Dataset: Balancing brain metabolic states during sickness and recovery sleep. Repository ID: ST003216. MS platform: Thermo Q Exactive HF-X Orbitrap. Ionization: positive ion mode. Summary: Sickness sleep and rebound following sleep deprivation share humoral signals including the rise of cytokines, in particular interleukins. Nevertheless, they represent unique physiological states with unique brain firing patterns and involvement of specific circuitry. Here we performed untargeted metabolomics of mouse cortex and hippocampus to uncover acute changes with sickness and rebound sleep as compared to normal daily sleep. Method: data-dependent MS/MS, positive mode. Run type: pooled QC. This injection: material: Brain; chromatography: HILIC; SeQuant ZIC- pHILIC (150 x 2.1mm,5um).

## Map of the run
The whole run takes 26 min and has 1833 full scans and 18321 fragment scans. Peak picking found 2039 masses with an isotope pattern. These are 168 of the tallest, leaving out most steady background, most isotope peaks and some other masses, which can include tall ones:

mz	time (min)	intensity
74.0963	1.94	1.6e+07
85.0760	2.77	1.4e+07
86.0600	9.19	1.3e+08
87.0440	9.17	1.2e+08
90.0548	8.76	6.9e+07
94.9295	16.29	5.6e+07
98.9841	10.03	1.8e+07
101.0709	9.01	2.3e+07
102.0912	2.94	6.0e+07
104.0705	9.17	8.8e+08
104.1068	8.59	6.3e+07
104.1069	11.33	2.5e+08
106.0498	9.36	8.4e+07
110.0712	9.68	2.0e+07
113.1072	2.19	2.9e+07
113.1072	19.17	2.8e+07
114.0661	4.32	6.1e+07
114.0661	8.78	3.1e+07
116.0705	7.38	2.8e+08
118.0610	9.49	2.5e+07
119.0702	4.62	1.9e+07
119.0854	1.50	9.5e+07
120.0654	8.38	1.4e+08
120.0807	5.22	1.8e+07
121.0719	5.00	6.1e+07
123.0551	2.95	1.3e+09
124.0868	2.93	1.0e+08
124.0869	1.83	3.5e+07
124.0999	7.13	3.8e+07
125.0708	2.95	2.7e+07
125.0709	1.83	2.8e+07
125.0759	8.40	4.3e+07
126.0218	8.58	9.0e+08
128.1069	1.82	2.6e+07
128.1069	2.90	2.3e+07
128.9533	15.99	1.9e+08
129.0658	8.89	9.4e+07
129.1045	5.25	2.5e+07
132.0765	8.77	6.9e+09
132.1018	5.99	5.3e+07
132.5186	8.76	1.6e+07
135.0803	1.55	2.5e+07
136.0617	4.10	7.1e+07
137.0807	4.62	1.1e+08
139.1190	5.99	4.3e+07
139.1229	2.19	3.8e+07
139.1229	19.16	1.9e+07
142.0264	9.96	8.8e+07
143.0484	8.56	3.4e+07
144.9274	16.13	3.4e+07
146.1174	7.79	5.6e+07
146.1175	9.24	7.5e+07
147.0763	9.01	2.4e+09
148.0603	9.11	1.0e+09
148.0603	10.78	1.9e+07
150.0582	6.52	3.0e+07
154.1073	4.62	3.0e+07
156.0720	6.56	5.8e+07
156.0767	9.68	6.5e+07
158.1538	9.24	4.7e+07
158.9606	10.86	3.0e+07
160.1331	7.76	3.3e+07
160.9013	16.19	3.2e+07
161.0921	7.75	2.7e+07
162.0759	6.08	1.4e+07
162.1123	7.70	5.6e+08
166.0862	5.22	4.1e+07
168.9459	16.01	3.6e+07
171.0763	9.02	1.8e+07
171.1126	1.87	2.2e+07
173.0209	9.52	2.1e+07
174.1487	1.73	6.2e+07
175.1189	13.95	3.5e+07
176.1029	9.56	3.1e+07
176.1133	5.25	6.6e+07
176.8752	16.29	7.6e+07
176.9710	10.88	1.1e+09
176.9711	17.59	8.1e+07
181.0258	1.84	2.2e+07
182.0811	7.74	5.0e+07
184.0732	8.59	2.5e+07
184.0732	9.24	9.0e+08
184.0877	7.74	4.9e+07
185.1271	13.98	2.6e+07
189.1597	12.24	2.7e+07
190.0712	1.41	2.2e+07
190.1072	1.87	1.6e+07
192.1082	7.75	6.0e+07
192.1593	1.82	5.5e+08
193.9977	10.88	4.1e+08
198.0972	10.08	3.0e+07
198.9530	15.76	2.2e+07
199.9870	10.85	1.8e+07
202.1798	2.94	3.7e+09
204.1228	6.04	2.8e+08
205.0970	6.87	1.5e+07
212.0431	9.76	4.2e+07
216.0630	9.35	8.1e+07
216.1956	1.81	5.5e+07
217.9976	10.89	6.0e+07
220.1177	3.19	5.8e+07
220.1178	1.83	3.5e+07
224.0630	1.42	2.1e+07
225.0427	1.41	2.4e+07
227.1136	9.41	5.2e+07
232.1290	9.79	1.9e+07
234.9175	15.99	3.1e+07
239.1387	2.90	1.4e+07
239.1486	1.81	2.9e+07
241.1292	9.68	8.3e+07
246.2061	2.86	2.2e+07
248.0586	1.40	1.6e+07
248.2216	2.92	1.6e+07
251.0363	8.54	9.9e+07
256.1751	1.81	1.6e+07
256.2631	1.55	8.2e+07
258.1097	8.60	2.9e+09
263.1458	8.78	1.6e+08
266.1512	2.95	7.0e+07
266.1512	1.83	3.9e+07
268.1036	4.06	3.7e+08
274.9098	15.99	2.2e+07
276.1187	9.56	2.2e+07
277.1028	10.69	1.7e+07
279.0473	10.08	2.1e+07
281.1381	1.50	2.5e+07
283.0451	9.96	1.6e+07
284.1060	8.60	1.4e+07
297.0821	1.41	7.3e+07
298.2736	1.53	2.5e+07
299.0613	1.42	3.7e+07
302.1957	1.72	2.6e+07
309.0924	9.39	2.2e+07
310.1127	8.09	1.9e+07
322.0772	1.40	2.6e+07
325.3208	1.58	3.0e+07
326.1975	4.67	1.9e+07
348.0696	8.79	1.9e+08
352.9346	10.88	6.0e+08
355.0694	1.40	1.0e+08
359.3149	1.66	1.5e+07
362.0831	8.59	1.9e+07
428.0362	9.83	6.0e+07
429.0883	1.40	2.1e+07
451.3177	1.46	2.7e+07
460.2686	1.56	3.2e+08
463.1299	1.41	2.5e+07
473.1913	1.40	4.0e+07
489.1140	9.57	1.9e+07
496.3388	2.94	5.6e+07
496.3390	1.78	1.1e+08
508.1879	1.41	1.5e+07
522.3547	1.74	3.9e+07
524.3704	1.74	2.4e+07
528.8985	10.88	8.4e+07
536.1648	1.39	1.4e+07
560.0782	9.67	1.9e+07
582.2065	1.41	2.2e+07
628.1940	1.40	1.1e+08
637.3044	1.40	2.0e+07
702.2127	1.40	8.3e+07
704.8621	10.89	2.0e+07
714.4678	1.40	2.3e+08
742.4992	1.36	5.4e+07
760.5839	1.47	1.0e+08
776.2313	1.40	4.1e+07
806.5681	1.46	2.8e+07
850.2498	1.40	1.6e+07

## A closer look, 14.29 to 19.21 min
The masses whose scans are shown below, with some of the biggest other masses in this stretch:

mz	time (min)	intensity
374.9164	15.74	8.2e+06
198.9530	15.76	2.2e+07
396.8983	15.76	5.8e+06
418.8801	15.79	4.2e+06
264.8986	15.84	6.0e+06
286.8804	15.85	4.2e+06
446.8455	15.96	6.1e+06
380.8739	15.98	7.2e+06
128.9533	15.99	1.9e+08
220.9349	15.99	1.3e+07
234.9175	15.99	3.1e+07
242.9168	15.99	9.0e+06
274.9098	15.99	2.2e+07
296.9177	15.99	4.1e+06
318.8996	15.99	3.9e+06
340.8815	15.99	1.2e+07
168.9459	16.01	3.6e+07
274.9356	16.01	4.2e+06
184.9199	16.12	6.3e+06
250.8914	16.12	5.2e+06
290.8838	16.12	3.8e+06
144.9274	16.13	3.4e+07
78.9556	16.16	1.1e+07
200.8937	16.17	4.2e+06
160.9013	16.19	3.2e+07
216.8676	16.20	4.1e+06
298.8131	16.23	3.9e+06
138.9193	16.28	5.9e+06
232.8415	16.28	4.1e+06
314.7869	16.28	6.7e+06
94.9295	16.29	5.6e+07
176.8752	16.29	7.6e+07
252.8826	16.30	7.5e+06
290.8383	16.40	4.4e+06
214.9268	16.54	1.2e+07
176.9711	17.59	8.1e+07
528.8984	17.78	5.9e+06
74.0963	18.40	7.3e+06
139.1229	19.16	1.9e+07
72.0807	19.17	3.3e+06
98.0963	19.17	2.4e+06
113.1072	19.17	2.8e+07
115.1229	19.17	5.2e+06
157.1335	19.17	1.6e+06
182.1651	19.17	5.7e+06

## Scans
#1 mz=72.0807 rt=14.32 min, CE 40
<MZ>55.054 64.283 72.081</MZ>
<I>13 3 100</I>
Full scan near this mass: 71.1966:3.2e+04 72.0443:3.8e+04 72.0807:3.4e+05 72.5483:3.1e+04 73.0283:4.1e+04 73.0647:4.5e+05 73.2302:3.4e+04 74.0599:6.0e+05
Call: Ion formula C4H10N+; adduct and structure open. A better scan would help confirm this.
Fragment ions: m/z 55.054 C4H7+; m/z 72.081 C4H10N+ (precursor)

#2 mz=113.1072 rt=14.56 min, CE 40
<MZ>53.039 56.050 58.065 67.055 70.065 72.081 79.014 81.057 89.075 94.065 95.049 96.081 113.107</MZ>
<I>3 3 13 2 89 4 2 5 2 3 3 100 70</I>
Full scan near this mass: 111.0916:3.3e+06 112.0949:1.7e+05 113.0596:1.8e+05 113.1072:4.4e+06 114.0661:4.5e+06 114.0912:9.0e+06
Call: Ion formula C6H13N2+; adduct and structure open.
Fragment ions: m/z 58.065 C3H8N+; m/z 70.065 C4H8N+; m/z 72.081 C4H10N+; m/z 96.081 C6H10N+; m/z 113.107 C6H13N2+ (precursor)

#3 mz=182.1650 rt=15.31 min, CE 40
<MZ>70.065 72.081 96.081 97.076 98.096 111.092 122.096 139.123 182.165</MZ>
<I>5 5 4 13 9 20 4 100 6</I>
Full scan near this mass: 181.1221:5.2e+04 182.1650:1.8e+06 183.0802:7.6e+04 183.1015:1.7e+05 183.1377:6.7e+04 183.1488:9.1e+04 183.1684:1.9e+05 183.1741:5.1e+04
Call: C10H20N3+; most likely C10H19N3 as [M+H]+. No structure assigned.
Fragment ions: m/z 70.065 C4H8N+; m/z 72.081 C4H10N+; m/z 96.081 C6H10N+; m/z 97.076 C5H9N2+; m/z 98.096 C6H12N+; m/z 111.092 C6H11N2+; m/z 139.123 C8H15N2+; m/z 182.165 C10H20N3+ (precursor)

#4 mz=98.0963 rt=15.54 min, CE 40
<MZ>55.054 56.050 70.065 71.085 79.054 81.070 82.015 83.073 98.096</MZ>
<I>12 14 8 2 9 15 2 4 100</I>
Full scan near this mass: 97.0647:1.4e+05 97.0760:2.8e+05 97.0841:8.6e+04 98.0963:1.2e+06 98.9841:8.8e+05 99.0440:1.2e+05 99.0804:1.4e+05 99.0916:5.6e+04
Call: Ion formula C6H12N+; adduct and structure open.
Fragment ions: m/z 55.054 C4H7+; m/z 56.050 C3H6N+; m/z 70.065 C4H8N+; m/z 71.085 C5H11+; m/z 81.070 C6H9+; m/z 98.096 C6H12N+ (precursor)

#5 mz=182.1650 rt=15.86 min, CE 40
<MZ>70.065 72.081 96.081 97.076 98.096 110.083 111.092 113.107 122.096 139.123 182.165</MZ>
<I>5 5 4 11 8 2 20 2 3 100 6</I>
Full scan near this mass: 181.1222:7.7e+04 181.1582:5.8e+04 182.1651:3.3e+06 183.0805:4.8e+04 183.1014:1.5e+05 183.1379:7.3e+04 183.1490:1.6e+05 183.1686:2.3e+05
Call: C10H20N3+; most likely C10H19N3 as [M+H]+. No structure assigned.
Fragment ions: m/z 70.065 C4H8N+; m/z 72.081 C4H10N+; m/z 96.081 C6H10N+; m/z 97.076 C5H9N2+; m/z 98.096 C6H12N+; m/z 111.092 C6H11N2+; m/z 139.123 C8H15N2+; m/z 182.165 C10H20N3+ (precursor)

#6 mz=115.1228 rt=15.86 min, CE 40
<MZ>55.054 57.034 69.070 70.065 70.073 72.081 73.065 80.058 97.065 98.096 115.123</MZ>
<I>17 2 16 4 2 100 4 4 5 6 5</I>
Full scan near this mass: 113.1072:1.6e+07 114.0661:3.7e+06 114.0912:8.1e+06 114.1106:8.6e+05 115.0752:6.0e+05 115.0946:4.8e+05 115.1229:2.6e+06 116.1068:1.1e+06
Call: C6H15N2+; most likely C6H14N2 as [M+H]+. No structure assigned.
Structure candidates for C6H14N2 [M+H]+, most likely first: 2,4,5-trimethylimidazolidine, CC1NC(C)C(C)N1 (0.03); 2-methyl-1,3-diazepane, CC1NCCCCN1 (0.03); N'-ethenylbutane-1,4-diamine, C=CNCCCCN (0.03); 2-(aziridin-1-yl)-2-methylpropan-1-amine, CC(C)(CN)N1CC1 (0.03); none of these (0.88)
Fragment ions: m/z 55.054 C4H7+; m/z 69.070 C5H9+; m/z 70.065 C4H8N+; m/z 72.081 C4H10N+; m/z 98.096 C6H12N+; m/z 115.123 C6H15N2+ (precursor)

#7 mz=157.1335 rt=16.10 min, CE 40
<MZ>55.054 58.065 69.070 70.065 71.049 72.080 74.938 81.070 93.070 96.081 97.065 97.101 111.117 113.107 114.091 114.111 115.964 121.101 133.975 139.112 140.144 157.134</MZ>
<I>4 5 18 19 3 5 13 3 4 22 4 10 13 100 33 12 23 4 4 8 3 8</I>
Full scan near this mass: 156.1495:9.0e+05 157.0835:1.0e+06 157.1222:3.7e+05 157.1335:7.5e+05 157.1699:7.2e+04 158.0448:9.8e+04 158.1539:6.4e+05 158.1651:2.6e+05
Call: C8H17N2O+; most likely C8H16N2O as [M+H]+. No structure assigned. The spectrum may be mixed.
Fragment ions: m/z 58.065 C3H8N+; m/z 69.070 C5H9+; m/z 70.065 C4H8N+; m/z 72.080 C4H10N+; m/z 96.081 C6H10N+; m/z 97.065 C6H9O+; m/z 97.101 C7H13+; m/z 113.107 C6H13N2+; m/z 114.091 C6H12NO+; m/z 157.134 C8H17N2O+ (precursor)

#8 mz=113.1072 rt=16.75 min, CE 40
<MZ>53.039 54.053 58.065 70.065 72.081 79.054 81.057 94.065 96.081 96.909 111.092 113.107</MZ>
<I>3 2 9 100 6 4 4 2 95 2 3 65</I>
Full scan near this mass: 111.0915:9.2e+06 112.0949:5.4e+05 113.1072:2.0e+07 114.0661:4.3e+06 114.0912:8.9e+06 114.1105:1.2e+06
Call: Ion formula C6H13N2+; adduct and structure open.
Fragment ions: m/z 58.065 C3H8N+; m/z 70.065 C4H8N+; m/z 72.081 C4H10N+; m/z 96.081 C6H10N+; m/z 113.107 C6H13N2+ (precursor)

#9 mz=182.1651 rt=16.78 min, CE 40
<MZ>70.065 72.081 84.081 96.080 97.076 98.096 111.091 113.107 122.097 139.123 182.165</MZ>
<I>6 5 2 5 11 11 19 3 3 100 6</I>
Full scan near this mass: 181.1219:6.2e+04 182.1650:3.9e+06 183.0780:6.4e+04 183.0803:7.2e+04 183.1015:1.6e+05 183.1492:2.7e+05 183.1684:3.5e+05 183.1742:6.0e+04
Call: C10H20N3+; most likely C10H19N3 as [M+H]+. No structure assigned.
Fragment ions: m/z 70.065 C4H8N+; m/z 72.081 C4H10N+; m/z 96.080 C6H10N+; m/z 97.076 C5H9N2+; m/z 98.096 C6H12N+; m/z 111.091 C6H11N2+; m/z 139.123 C8H15N2+; m/z 182.165 C10H20N3+ (precursor)

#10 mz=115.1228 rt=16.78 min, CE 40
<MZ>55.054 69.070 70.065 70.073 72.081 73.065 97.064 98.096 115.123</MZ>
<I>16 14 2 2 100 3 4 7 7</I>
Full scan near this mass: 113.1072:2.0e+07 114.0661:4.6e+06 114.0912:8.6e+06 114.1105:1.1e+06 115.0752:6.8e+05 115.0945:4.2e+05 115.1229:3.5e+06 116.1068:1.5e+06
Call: C6H15N2+; most likely C6H14N2 as [M+H]+. No structure assigned.
Fragment ions: m/z 55.054 C4H7+; m/z 69.070 C5H9+; m/z 72.081 C4H10N+; m/z 98.096 C6H12N+; m/z 115.123 C6H15N2+ (precursor)

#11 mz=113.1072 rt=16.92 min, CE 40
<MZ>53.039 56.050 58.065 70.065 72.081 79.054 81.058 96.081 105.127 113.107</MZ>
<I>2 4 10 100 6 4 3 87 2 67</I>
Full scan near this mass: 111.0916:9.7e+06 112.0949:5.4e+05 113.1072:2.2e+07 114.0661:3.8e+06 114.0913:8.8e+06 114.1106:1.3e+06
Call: Ion formula C6H13N2+; adduct and structure open.
Fragment ions: m/z 58.065 C3H8N+; m/z 70.065 C4H8N+; m/z 72.081 C4H10N+; m/z 96.081 C6H10N+; m/z 113.107 C6H13N2+ (precursor)

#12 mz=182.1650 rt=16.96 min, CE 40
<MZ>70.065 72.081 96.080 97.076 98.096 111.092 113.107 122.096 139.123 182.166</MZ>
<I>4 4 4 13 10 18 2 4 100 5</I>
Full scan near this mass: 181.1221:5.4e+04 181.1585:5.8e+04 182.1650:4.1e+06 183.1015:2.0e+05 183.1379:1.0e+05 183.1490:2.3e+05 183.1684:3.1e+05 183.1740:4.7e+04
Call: C10H20N3+; most likely C10H19N3 as [M+H]+. No structure assigned.
Fragment ions: m/z 70.065 C4H8N+; m/z 72.081 C4H10N+; m/z 96.080 C6H10N+; m/z 97.076 C5H9N2+; m/z 98.096 C6H12N+; m/z 111.092 C6H11N2+; m/z 139.123 C8H15N2+; m/z 182.166 C10H20N3+ (precursor)

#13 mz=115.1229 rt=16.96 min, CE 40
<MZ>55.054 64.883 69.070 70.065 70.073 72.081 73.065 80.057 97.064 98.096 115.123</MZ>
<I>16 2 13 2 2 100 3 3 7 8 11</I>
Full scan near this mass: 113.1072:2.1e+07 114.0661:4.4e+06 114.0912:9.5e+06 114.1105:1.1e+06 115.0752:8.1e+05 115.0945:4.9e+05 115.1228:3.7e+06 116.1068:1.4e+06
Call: Ion formula C6H15N2+; adduct and structure open.
Fragment ions: m/z 55.054 C4H7+; m/z 69.070 C5H9+; m/z 72.081 C4H10N+; m/z 98.096 C6H12N+; m/z 115.123 C6H15N2+ (precursor)

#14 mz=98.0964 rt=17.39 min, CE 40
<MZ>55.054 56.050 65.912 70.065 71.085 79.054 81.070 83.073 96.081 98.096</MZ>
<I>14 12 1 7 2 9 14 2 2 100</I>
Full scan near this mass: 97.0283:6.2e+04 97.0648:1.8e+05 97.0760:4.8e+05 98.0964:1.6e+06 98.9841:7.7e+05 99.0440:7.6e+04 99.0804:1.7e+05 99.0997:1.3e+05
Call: This mass peaks at the same time as that of scan 6, and together they fit one molecule, C6H14N2, as [M+H]+ there and [M+H-NH3]+ here. That would make the ion C6H12N+.
Fragment ions: m/z 55.054 C4H7+; m/z 56.050 C3H6N+; m/z 70.065 C4H8N+; m/z 71.085 C5H11+; m/z 81.070 C6H9+; m/z 98.096 C6H12N+ (precursor)

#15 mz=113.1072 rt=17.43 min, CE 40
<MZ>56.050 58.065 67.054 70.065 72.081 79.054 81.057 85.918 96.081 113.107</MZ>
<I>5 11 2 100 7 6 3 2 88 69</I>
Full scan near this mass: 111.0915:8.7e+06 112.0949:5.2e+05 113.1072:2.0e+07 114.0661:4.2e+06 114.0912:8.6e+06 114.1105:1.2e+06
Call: Ion formula C6H13N2+; adduct and structure open.
Fragment ions: m/z 56.050 C3H6N+; m/z 58.065 C3H8N+; m/z 70.065 C4H8N+; m/z 72.081 C4H10N+; m/z 96.081 C6H10N+; m/z 113.107 C6H13N2+ (precursor)

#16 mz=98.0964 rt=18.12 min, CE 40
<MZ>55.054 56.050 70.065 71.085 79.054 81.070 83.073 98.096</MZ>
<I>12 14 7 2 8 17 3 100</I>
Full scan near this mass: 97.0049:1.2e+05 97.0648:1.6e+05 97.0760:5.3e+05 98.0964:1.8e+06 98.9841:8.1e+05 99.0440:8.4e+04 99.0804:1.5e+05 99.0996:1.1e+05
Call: This mass peaks at the same time as that of scan 6, and the two masses fit one molecule, C6H14N2, as [M+H]+ there and [M+H-NH3]+ here. The ion is then C6H12N+.
Fragment ions: m/z 55.054 C4H7+; m/z 56.050 C3H6N+; m/z 70.065 C4H8N+; m/z 71.085 C5H11+; m/z 81.070 C6H9+; m/z 98.096 C6H12N+ (precursor)

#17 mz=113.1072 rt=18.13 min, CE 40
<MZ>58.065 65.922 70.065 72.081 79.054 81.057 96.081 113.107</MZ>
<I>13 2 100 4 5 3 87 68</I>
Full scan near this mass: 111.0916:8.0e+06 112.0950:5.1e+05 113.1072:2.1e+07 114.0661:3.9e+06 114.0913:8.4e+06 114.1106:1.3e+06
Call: Ion formula C6H13N2+; adduct and structure open.
Fragment ions: m/z 58.065 C3H8N+; m/z 70.065 C4H8N+; m/z 72.081 C4H10N+; m/z 96.081 C6H10N+; m/z 113.107 C6H13N2+ (precursor)

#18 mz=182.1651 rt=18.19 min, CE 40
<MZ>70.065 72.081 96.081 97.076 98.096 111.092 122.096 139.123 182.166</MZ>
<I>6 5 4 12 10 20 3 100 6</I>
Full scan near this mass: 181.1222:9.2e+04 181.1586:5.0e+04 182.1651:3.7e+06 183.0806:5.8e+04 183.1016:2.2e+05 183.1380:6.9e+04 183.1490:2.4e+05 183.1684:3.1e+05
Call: C10H20N3+; most likely C10H19N3 as [M+H]+. No structure assigned.
Fragment ions: m/z 70.065 C4H8N+; m/z 72.081 C4H10N+; m/z 97.076 C5H9N2+; m/z 98.096 C6H12N+; m/z 111.092 C6H11N2+; m/z 139.123 C8H15N2+; m/z 182.166 C10H20N3+ (precursor)

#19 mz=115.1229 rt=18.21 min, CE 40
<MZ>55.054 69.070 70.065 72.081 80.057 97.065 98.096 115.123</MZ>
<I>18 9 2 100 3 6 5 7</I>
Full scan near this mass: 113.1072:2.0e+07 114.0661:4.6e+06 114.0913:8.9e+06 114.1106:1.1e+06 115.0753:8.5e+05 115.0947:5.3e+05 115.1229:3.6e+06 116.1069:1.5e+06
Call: C6H15N2+; most likely C6H14N2 as [M+H]+. No structure assigned.
Fragment ions: m/z 55.054 C4H7+; m/z 69.070 C5H9+; m/z 72.081 C4H10N+; m/z 98.096 C6H12N+; m/z 115.123 C6H15N2+ (precursor)

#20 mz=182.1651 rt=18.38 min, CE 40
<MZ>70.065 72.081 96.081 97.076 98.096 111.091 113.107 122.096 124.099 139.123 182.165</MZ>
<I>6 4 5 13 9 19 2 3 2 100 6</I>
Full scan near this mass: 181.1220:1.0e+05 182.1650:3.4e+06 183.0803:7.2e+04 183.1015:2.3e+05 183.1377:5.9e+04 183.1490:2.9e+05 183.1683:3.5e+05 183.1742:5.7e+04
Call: C10H20N3+; most likely C10H19N3 as [M+H]+. No structure assigned.
Fragment ions: m/z 70.065 C4H8N+; m/z 72.081 C4H10N+; m/z 96.081 C6H10N+; m/z 97.076 C5H9N2+; m/z 98.096 C6H12N+; m/z 111.091 C6H11N2+; m/z 139.123 C8H15N2+; m/z 182.165 C10H20N3+ (precursor)

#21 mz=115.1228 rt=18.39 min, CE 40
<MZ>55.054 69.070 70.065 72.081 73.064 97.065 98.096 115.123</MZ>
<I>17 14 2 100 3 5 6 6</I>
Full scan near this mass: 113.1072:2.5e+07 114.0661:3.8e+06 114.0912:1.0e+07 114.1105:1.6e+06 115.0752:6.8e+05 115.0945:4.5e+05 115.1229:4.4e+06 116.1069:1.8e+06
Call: C6H15N2+; most likely C6H14N2 as [M+H]+. No structure assigned.
Fragment ions: m/z 55.054 C4H7+; m/z 69.070 C5H9+; m/z 72.081 C4H10N+; m/z 98.096 C6H12N+; m/z 115.123 C6H15N2+ (precursor)

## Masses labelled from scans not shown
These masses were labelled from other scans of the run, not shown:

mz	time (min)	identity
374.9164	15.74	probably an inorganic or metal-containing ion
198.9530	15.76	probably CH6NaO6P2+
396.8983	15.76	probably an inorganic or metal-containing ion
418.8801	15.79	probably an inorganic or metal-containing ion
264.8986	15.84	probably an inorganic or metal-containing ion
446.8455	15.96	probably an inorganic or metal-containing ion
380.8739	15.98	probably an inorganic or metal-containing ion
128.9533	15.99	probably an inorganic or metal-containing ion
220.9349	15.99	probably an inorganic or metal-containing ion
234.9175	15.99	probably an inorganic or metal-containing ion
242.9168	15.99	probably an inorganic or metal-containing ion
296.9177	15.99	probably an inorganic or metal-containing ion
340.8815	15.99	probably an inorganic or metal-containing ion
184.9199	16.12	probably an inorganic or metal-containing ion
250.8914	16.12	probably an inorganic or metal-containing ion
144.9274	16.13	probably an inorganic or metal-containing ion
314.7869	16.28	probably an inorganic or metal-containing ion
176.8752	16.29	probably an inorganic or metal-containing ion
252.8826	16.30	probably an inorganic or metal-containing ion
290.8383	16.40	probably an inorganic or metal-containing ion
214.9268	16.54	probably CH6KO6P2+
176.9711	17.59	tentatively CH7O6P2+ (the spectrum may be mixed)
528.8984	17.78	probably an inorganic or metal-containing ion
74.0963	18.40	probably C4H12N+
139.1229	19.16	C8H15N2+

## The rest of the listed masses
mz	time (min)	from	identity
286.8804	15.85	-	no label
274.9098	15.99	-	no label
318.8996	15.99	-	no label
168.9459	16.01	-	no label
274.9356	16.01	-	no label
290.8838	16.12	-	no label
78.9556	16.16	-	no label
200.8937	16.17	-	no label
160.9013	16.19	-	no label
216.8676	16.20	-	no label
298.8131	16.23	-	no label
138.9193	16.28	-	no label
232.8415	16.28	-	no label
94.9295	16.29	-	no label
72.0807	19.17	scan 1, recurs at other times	probably C4H10N+ (perhaps background, or a peak's tail)
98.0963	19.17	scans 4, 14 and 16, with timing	probably [M+H-NH3]+ of the molecule that gives 115.1229 (C6H14N2)
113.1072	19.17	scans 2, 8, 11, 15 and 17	C6H13N2+
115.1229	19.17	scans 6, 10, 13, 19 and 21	probably C6H14N2 [M+H]+
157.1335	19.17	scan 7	probably C8H16N2O [M+H]+ (the spectrum may be mixed)
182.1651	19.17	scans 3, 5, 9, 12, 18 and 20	probably C10H19N3 [M+H]+

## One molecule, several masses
- At 19.17 min, 2 masses probably come from one molecule, C6H14N2: 115.1229 [M+H]+ and 98.0963 [M+H-NH3]+.